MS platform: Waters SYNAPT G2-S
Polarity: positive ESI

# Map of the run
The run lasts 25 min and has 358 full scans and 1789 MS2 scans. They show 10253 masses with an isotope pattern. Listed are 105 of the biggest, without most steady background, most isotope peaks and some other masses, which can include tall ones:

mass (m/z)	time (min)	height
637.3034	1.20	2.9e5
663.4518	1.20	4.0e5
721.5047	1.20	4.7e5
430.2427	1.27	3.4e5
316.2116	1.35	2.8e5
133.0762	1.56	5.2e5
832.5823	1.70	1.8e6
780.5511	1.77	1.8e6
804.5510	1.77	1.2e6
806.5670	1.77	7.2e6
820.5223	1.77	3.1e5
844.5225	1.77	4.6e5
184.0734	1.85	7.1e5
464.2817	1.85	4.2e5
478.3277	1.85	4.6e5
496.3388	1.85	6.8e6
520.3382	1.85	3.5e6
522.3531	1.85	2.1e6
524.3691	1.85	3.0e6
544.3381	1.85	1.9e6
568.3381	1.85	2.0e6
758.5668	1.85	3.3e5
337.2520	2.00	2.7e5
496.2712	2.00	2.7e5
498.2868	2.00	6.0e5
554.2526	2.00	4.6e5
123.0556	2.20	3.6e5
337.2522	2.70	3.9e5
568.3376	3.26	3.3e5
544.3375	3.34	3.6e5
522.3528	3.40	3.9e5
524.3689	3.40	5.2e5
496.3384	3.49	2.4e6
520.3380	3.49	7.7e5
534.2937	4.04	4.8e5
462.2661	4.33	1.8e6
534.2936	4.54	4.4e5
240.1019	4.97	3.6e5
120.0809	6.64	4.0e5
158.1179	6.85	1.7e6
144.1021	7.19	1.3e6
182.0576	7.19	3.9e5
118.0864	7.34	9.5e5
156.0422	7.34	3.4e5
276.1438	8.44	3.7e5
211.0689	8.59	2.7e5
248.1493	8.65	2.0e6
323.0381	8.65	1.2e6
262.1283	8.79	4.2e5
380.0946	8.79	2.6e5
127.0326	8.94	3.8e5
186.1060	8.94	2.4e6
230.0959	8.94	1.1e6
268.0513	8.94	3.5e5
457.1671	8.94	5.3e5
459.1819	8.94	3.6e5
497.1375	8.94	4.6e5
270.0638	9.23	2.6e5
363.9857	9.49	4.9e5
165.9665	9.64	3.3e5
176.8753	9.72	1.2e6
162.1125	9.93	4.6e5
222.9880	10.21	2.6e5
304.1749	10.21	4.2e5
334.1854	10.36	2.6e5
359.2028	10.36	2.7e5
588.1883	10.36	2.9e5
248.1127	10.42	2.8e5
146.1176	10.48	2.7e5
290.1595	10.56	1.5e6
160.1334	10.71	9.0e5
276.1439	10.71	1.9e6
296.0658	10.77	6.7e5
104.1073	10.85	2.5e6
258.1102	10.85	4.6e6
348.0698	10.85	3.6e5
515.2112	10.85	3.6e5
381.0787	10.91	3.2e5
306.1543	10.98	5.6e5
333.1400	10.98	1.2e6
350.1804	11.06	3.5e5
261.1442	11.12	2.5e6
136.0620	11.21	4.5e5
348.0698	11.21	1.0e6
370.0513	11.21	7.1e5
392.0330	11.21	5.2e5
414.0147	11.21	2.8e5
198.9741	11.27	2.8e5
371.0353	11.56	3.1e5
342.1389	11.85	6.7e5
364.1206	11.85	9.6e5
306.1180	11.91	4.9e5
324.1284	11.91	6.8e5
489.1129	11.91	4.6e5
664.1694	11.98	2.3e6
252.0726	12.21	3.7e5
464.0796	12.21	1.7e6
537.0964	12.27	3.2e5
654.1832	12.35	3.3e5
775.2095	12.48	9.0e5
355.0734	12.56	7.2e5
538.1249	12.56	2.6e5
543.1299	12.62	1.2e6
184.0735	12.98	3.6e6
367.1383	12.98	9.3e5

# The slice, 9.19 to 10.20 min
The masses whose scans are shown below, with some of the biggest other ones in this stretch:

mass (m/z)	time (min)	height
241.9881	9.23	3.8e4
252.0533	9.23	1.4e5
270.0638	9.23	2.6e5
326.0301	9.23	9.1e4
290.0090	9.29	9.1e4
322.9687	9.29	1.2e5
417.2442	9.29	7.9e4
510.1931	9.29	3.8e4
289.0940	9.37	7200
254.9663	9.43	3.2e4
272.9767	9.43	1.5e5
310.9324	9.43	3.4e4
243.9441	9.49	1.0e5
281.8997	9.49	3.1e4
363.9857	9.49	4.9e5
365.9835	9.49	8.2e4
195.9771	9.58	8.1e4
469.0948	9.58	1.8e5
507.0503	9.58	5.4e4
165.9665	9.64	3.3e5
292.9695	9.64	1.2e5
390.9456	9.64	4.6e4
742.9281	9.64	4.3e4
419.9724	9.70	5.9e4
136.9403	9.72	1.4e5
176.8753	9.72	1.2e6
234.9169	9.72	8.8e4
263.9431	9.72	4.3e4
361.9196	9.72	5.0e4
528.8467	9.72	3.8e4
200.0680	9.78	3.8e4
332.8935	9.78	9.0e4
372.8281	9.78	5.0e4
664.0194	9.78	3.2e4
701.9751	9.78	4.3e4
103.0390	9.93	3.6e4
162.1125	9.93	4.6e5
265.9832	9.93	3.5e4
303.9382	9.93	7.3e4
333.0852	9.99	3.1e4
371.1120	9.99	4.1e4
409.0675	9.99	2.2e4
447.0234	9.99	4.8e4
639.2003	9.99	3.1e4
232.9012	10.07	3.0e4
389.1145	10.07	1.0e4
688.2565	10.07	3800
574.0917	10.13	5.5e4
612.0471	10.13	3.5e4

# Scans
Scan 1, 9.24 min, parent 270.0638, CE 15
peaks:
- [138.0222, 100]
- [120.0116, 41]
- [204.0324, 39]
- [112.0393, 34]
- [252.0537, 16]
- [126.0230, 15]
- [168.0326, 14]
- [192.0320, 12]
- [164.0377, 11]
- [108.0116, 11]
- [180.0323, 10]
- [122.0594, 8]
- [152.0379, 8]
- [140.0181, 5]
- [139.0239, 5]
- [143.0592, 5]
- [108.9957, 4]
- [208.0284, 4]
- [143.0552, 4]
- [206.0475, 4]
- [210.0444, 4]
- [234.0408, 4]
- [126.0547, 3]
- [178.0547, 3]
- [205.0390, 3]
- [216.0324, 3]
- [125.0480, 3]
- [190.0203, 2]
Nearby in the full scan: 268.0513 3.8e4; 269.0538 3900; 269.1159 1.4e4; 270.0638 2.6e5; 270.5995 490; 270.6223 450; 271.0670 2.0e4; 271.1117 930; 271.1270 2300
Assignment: Composition C8H16NO7S+; not identified further. Confidence 0.97.
Possible structures for C8H17NO8S [M+H-H2O]+ (probability): O=C(CNCCS(=O)(=O)O)C(O)C(O)C(O)CO: 36%; not listed: 64%
Fragment ions: 108.0116 C2H6NO2S+ (C6H10O5 lost); 108.9957 C2H5O3S+ (C6H11NO4 lost); 112.0393 C5H6NO2+; 120.0116 C3H6NO2S+ (C5H10O5 lost); 122.0594 C7H8NO+; 138.0222 C3H8NO3S+ (C5H8O4 lost); 140.0181 C2H6NO6+ (C6H10OS lost); 152.0379 C4H10NO3S+ (C4H6O4 lost); 164.0377 C5H10NO3S+ (C3H6O4 lost); 168.0326 C4H10NO4S+ (C4H6O3 lost); 180.0323 C5H10NO4S+ (C3H6O3 lost); 192.0320 C6H10NO4S+ (C2H6O3 lost); 204.0324 C7H10NO4S+; 208.0284 C6H10NO5S+ (C2H6O2 lost); 252.0537 C8H14NO6S+ (H2O lost)

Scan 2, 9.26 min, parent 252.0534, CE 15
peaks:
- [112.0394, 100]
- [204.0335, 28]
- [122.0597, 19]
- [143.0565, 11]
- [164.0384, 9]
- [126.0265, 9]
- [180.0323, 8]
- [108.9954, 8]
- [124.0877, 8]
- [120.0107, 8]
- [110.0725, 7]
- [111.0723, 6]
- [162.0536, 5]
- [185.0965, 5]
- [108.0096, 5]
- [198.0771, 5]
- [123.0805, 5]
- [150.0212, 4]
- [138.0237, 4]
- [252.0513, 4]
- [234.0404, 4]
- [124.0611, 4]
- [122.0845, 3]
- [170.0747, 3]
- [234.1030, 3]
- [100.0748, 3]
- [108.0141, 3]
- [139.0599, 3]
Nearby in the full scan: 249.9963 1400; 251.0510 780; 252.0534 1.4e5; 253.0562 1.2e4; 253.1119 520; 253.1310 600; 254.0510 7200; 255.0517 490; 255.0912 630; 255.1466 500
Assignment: Comes out with scan 1, which has this ion among its fragments, so it may be a piece broken off in the ion source. From this scan alone: Composition C8H14NO6S+; not identified further. Another ion of the same compound would help confirm this. Confidence 0.95.
Fragment ions: 108.9954 C2H5O3S+ (C6H9NO3 lost); 112.0394 C5H6NO2+ (C3H8O4S lost); 120.0107 C3H6NO2S+ (C5H8O4 lost); 122.0597 C7H8NO+; 123.0805 C8H11O+ (H3NO5S lost); 150.0212 C4H8NO3S+ (C4H6O3 lost); 164.0384 C5H10NO3S+ (C3H4O3 lost); 180.0323 C5H10NO4S+ (C3H4O2 lost); 204.0335 C7H10NO4S+ (CH4O2 lost); 252.0513 C8H14NO6S+ precursor

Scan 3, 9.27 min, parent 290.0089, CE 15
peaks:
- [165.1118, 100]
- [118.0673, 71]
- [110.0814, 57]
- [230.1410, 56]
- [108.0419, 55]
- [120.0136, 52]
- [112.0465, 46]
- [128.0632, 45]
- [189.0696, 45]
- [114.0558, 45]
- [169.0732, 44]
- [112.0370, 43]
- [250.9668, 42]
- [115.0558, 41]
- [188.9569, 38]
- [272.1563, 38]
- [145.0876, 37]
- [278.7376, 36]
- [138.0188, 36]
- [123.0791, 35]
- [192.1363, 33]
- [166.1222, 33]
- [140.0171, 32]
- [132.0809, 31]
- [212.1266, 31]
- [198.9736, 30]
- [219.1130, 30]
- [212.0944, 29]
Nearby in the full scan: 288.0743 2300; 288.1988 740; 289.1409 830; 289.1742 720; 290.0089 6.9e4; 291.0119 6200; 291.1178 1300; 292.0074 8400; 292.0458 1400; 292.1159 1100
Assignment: No annotation.

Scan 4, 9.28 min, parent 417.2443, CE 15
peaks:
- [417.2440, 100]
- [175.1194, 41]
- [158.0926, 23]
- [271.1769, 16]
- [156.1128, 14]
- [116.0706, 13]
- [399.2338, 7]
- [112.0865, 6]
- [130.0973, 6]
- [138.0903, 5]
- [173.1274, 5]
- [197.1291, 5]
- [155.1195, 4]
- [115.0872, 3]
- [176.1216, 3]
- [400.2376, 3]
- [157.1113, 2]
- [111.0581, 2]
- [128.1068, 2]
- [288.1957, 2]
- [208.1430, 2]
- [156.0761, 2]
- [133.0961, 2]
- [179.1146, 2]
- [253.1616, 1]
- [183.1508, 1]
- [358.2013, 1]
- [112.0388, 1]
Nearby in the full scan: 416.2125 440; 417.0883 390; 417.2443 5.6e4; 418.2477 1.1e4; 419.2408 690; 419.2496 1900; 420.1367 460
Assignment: Likely formula C17H32N6O6 ([M+H]+, ion C17H33N6O6+). Confidence 0.98.
Fragment ions: 112.0865 C5H10N3+; 115.0872 C5H11N2O+; 116.0706 C5H10NO2+; 128.1068 C7H14NO+; 130.0973 C5H12N3O+; 138.0903 C6H10N4+•; 156.0761 C6H10N3O2+; 156.1128 C7H14N3O+; 158.0926 C6H12N3O2+; 175.1194 C6H15N4O2+; 197.1291 C10H17N2O2+; 271.1769 C12H23N4O3+ (C5H10N2O3 lost); 399.2338 C17H31N6O5+ (H2O lost); 417.2440 C17H33N6O6+ precursor

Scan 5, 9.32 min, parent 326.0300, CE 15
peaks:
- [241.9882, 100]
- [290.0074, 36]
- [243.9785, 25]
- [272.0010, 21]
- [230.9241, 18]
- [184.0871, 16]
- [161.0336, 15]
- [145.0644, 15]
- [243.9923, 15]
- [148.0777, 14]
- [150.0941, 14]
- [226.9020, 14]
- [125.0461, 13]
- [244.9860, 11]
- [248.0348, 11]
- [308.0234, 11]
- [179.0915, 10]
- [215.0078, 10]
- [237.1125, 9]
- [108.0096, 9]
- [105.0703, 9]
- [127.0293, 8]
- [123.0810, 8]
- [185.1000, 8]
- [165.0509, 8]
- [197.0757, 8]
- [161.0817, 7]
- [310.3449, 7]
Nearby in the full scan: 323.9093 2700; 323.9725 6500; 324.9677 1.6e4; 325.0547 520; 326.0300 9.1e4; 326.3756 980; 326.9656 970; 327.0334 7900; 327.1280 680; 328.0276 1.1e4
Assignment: By mass alone: 123.0810 C8H11O+, 105.0703 C8H9+.

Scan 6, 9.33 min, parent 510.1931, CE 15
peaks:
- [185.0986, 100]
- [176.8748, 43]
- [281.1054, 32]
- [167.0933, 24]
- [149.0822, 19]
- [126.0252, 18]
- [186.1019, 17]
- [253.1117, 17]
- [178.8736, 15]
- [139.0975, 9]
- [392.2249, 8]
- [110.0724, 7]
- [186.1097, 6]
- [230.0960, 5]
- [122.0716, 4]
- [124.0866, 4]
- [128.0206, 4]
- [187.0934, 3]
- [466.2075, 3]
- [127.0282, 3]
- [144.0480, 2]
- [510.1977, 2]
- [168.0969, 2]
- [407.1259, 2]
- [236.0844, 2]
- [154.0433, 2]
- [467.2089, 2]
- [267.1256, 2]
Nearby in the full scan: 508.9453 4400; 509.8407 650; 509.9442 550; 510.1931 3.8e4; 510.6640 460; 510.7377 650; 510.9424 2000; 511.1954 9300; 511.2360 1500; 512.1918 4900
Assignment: By mass alone: 149.0822 C7H9N4+, 139.0975 C6H11N4+.

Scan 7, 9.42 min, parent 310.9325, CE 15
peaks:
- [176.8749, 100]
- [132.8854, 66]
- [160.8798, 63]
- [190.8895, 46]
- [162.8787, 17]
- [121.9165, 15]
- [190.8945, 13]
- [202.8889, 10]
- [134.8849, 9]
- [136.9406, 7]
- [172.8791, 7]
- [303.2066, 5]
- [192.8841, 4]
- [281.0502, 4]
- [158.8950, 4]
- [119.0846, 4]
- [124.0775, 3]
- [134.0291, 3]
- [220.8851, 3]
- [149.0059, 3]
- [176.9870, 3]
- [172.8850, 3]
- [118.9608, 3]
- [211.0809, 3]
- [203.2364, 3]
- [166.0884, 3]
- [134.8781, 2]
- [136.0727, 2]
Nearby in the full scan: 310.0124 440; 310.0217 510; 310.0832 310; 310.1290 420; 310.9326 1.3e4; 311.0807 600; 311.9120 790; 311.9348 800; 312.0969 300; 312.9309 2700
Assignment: Reads as inorganic or metal-containing ion. Confidence 0.80.

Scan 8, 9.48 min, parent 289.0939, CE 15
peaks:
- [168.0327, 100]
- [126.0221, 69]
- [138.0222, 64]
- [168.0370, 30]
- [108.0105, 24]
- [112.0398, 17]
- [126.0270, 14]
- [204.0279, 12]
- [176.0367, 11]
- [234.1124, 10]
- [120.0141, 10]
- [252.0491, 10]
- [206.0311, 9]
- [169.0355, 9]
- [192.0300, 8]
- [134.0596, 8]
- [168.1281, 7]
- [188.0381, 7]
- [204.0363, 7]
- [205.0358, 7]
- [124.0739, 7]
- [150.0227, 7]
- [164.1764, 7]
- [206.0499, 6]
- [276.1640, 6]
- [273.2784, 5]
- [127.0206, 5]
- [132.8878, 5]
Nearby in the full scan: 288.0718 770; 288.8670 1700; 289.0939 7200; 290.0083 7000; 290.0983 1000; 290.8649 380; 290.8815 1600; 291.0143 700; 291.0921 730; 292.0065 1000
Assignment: Tentative formulas, best first: C11H18N2O5P+ 0.19. By mass alone: 112.0398 C5H6NO2+.

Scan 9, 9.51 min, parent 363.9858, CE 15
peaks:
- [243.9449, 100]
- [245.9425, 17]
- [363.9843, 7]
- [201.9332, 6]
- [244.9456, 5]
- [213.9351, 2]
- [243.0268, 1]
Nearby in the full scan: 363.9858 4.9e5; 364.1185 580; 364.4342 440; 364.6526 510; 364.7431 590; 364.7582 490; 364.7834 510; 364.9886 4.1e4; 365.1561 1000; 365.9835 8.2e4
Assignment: Reads as inorganic or metal-containing ion. Confidence 0.80.

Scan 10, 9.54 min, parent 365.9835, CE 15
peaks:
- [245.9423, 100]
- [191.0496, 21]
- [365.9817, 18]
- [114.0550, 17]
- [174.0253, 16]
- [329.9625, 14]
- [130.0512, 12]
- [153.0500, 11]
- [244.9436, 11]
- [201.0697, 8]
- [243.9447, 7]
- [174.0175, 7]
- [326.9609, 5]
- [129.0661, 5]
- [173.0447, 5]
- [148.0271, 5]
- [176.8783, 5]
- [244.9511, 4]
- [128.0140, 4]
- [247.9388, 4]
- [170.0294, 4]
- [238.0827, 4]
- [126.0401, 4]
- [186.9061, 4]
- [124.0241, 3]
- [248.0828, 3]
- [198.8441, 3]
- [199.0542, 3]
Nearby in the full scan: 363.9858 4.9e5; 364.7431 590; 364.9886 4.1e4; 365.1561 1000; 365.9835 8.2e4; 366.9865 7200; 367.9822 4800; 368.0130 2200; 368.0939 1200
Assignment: Reads as inorganic or metal-containing ion. This scan alone may not settle the call. Confidence 0.78.

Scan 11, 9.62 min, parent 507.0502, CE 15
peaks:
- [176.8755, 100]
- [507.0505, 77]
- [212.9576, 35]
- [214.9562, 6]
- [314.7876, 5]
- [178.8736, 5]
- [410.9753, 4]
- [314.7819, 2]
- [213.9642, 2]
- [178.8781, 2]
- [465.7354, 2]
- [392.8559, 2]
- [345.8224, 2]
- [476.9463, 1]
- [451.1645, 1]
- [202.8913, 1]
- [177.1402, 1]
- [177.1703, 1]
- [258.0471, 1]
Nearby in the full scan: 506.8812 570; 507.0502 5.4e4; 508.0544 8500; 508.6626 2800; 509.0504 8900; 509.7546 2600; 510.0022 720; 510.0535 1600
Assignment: Reads as inorganic or metal-containing ion. Confidence 0.80.

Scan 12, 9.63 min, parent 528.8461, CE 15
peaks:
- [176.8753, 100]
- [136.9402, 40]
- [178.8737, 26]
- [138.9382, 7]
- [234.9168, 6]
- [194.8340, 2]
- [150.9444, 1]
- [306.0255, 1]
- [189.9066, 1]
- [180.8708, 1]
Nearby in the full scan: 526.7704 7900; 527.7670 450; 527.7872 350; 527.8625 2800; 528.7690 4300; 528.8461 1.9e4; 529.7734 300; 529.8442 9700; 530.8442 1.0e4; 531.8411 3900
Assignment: Reads as inorganic or metal-containing ion. Confidence 0.80.

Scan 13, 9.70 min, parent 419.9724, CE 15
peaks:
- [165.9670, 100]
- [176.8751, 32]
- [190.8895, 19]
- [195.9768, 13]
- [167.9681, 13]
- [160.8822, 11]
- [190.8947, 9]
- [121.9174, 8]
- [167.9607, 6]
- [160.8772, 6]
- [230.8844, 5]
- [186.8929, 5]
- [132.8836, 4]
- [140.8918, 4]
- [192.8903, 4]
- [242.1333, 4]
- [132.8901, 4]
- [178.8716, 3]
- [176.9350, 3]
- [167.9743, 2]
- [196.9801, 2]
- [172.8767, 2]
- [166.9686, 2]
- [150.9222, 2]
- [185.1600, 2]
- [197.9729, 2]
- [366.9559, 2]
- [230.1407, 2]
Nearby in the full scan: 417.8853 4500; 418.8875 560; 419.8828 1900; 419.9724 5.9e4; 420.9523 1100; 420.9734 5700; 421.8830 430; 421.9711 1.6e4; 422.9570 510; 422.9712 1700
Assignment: Reads as inorganic or metal-containing ion. Confidence 0.80.

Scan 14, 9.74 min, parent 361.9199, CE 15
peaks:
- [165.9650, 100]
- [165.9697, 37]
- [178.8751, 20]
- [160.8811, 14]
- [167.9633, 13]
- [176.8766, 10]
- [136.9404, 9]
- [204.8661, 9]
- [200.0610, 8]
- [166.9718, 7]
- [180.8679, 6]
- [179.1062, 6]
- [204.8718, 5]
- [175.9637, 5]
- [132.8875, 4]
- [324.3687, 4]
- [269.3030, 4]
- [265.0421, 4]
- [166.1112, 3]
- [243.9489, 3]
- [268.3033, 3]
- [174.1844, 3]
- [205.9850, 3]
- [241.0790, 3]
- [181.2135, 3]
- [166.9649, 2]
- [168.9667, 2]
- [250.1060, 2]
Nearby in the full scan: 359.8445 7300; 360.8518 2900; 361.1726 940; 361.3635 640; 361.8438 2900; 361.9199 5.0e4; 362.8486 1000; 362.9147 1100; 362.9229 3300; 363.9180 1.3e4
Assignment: Reads as inorganic or metal-containing ion. This scan alone may not settle the call. Confidence 0.78.

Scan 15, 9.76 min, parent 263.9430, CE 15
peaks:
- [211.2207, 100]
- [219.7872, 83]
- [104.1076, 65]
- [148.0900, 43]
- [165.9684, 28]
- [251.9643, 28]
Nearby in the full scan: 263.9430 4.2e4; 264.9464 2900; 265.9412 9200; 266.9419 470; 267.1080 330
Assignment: Tentative composition C4H5NNaO7P2+. This scan alone may not settle the call. Much of the strong signal is not assigned to this ion.

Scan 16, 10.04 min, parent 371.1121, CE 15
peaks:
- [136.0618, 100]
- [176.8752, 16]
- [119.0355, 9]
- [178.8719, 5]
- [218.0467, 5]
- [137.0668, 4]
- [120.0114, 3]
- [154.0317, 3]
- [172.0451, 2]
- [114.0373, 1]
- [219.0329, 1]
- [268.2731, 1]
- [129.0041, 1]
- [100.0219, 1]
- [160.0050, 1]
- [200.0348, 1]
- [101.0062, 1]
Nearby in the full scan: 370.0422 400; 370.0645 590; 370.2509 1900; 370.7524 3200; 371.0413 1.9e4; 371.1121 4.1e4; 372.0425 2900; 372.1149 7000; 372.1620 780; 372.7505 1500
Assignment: Likely formula C13H18N6O5S ([M+H]+, ion C13H19N6O5S+). Confidence 0.99. Likely class: 5'-deoxyribonucleosides.
Possible structures for C13H18N6O5S [M+H]+ (probability): s-adenosyl-l-cysteine, Nc1ncnc2c1ncn2C1OC(CSCC(N)C(=O)O)C(O)C1O: 55%; not listed: 45%
Fragment ions: 119.0355 C5H3N4+; 136.0618 C5H6N5+

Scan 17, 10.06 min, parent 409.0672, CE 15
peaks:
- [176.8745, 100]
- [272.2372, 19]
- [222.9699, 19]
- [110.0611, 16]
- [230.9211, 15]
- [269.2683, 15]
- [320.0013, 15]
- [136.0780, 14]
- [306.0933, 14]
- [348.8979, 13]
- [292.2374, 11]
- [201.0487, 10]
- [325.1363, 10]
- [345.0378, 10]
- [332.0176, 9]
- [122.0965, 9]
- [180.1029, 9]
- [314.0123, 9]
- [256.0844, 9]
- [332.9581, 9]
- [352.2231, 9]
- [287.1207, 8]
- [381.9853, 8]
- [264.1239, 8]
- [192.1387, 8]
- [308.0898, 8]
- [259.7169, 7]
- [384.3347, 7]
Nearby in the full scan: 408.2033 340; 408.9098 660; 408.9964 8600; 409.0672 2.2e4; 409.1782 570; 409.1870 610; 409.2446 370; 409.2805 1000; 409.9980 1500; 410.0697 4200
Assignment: Elutes with scan 16, and the two masses fit one molecule, C13H18N6O5S, as [M+H]+ there and [M+K]+ here. The ion is then C13H18KN6O5S+.

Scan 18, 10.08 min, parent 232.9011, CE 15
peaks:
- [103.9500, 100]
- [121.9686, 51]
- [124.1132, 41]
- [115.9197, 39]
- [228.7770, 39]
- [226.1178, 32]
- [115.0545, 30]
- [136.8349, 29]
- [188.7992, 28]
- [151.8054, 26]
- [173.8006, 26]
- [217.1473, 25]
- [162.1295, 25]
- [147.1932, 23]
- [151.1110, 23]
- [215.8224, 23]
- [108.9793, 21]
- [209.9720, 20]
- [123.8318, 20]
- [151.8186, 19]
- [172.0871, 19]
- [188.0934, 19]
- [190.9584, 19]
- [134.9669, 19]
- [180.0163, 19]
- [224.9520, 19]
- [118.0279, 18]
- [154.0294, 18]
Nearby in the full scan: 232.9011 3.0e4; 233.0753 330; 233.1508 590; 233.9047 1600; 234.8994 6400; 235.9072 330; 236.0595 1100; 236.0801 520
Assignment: Unassigned.

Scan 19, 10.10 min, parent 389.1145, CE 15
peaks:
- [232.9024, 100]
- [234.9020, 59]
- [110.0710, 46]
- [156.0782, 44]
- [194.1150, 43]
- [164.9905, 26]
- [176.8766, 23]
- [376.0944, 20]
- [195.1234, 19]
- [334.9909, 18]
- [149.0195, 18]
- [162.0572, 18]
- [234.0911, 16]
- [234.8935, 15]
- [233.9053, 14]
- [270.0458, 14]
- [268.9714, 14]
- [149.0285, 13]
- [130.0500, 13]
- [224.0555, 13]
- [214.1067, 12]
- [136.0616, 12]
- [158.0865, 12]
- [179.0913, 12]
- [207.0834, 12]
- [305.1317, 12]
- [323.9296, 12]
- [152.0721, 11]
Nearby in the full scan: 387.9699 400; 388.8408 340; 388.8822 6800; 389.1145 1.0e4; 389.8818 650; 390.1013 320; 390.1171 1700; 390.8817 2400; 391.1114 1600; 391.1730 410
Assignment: By mass alone: 130.0500 C5H8NO3+, 110.0710 C5H8N3+. The spectrum may be mixed.

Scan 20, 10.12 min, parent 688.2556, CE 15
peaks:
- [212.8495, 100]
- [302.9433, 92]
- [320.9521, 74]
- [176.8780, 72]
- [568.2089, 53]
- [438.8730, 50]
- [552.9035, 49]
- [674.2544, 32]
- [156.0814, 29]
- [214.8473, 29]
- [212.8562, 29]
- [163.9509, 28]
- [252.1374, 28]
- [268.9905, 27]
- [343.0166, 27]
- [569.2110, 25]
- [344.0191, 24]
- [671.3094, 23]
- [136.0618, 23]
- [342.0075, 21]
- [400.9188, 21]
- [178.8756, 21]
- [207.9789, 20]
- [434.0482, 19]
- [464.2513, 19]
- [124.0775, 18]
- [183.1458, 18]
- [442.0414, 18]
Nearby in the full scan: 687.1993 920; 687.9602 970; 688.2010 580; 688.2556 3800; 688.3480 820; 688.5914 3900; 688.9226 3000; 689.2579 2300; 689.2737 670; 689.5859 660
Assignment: By mass alone: 156.0814 C11H10N+. The spectrum may be mixed.

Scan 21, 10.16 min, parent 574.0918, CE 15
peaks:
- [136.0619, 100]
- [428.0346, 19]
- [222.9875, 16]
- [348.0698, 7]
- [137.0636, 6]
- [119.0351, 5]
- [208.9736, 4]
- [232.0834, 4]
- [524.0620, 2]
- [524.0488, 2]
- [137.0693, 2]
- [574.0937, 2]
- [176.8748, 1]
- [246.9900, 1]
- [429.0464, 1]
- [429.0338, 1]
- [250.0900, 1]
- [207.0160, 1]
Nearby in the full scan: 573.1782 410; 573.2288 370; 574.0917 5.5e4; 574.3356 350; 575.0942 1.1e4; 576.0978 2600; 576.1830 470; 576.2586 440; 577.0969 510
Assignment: Likely formula C16H25N5O14P2 ([M+H]+, ion C16H26N5O14P2+). Confidence 0.96. Likely class: Purine nucleotides.
Possible structures for C16H25N5O14P2 [M+H]+ (probability): CC1OC(OP(=O)(O)OP(=O)(O)OCC2OC(n3cnc4c(N)ncnc43)C(O)C2O)C(O)C(O)C1O: 17%; CC(OP(=O)(OCC1OC(n2cnc3c(N)ncnc32)C(O)C1O)OP(=O)(O)O)C(O)C(O)C(O)C=O: 4%; not listed: 79%
Fragment ions: 119.0351 C5H3N4+; 136.0619 C5H6N5+; 574.0937 C16H26N5O14P2+ precursor

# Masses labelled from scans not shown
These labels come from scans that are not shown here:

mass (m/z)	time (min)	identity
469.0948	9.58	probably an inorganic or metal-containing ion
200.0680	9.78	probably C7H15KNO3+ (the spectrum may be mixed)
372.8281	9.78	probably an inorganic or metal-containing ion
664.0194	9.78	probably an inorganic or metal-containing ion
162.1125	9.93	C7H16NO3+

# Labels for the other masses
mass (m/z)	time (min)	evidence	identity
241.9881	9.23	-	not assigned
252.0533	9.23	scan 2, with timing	C8H14NO6S+, probably an in-source fragment of the molecule that gives 270.0638 (C8H16NO7S+)
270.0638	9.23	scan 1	C8H16NO7S+
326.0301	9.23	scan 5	not assigned
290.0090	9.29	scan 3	not assigned
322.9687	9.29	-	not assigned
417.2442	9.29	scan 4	probably C17H32N6O6 [M+H]+
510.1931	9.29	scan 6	not assigned
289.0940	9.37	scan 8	not assigned
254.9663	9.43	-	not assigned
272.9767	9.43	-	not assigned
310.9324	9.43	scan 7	probably an inorganic or metal-containing ion
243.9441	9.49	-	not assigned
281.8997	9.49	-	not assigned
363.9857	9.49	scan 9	probably an inorganic or metal-containing ion
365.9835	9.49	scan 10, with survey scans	probably an isotope peak of 363.9857
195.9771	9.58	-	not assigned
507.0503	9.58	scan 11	probably an inorganic or metal-containing ion
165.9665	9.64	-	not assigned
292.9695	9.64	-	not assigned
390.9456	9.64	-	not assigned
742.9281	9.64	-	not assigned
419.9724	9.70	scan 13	probably an inorganic or metal-containing ion
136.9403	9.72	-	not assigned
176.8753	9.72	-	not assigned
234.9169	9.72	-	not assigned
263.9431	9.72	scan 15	tentatively C4H5NNaO7P2+ (the spectrum may be mixed)
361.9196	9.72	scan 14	probably an inorganic or metal-containing ion
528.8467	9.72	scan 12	probably an inorganic or metal-containing ion
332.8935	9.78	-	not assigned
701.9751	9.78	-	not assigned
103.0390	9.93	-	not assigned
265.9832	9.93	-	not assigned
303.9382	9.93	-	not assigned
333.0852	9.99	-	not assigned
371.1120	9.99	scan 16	probably C13H18N6O5S [M+H]+
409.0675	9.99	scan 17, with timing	probably [M+K]+ of the molecule that gives 371.1120 (C13H18N6O5S)
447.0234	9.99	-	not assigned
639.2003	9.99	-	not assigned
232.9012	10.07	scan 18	not assigned
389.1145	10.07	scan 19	not assigned
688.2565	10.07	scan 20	not assigned
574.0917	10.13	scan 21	probably C16H25N5O14P2 [M+H]+
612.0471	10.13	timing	probably [M+K]+ of the molecule that gives 574.0917 (C16H25N5O14P2)

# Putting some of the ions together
- At 9.99 min, 2 masses probably come from one molecule, C13H18N6O5S: 371.1120 [M+H]+ and 409.0675 [M+K]+.
- At 10.13 min, 2 masses probably come from one molecule, C16H25N5O14P2: 574.0917 [M+H]+ and 612.0471 [M+K]+.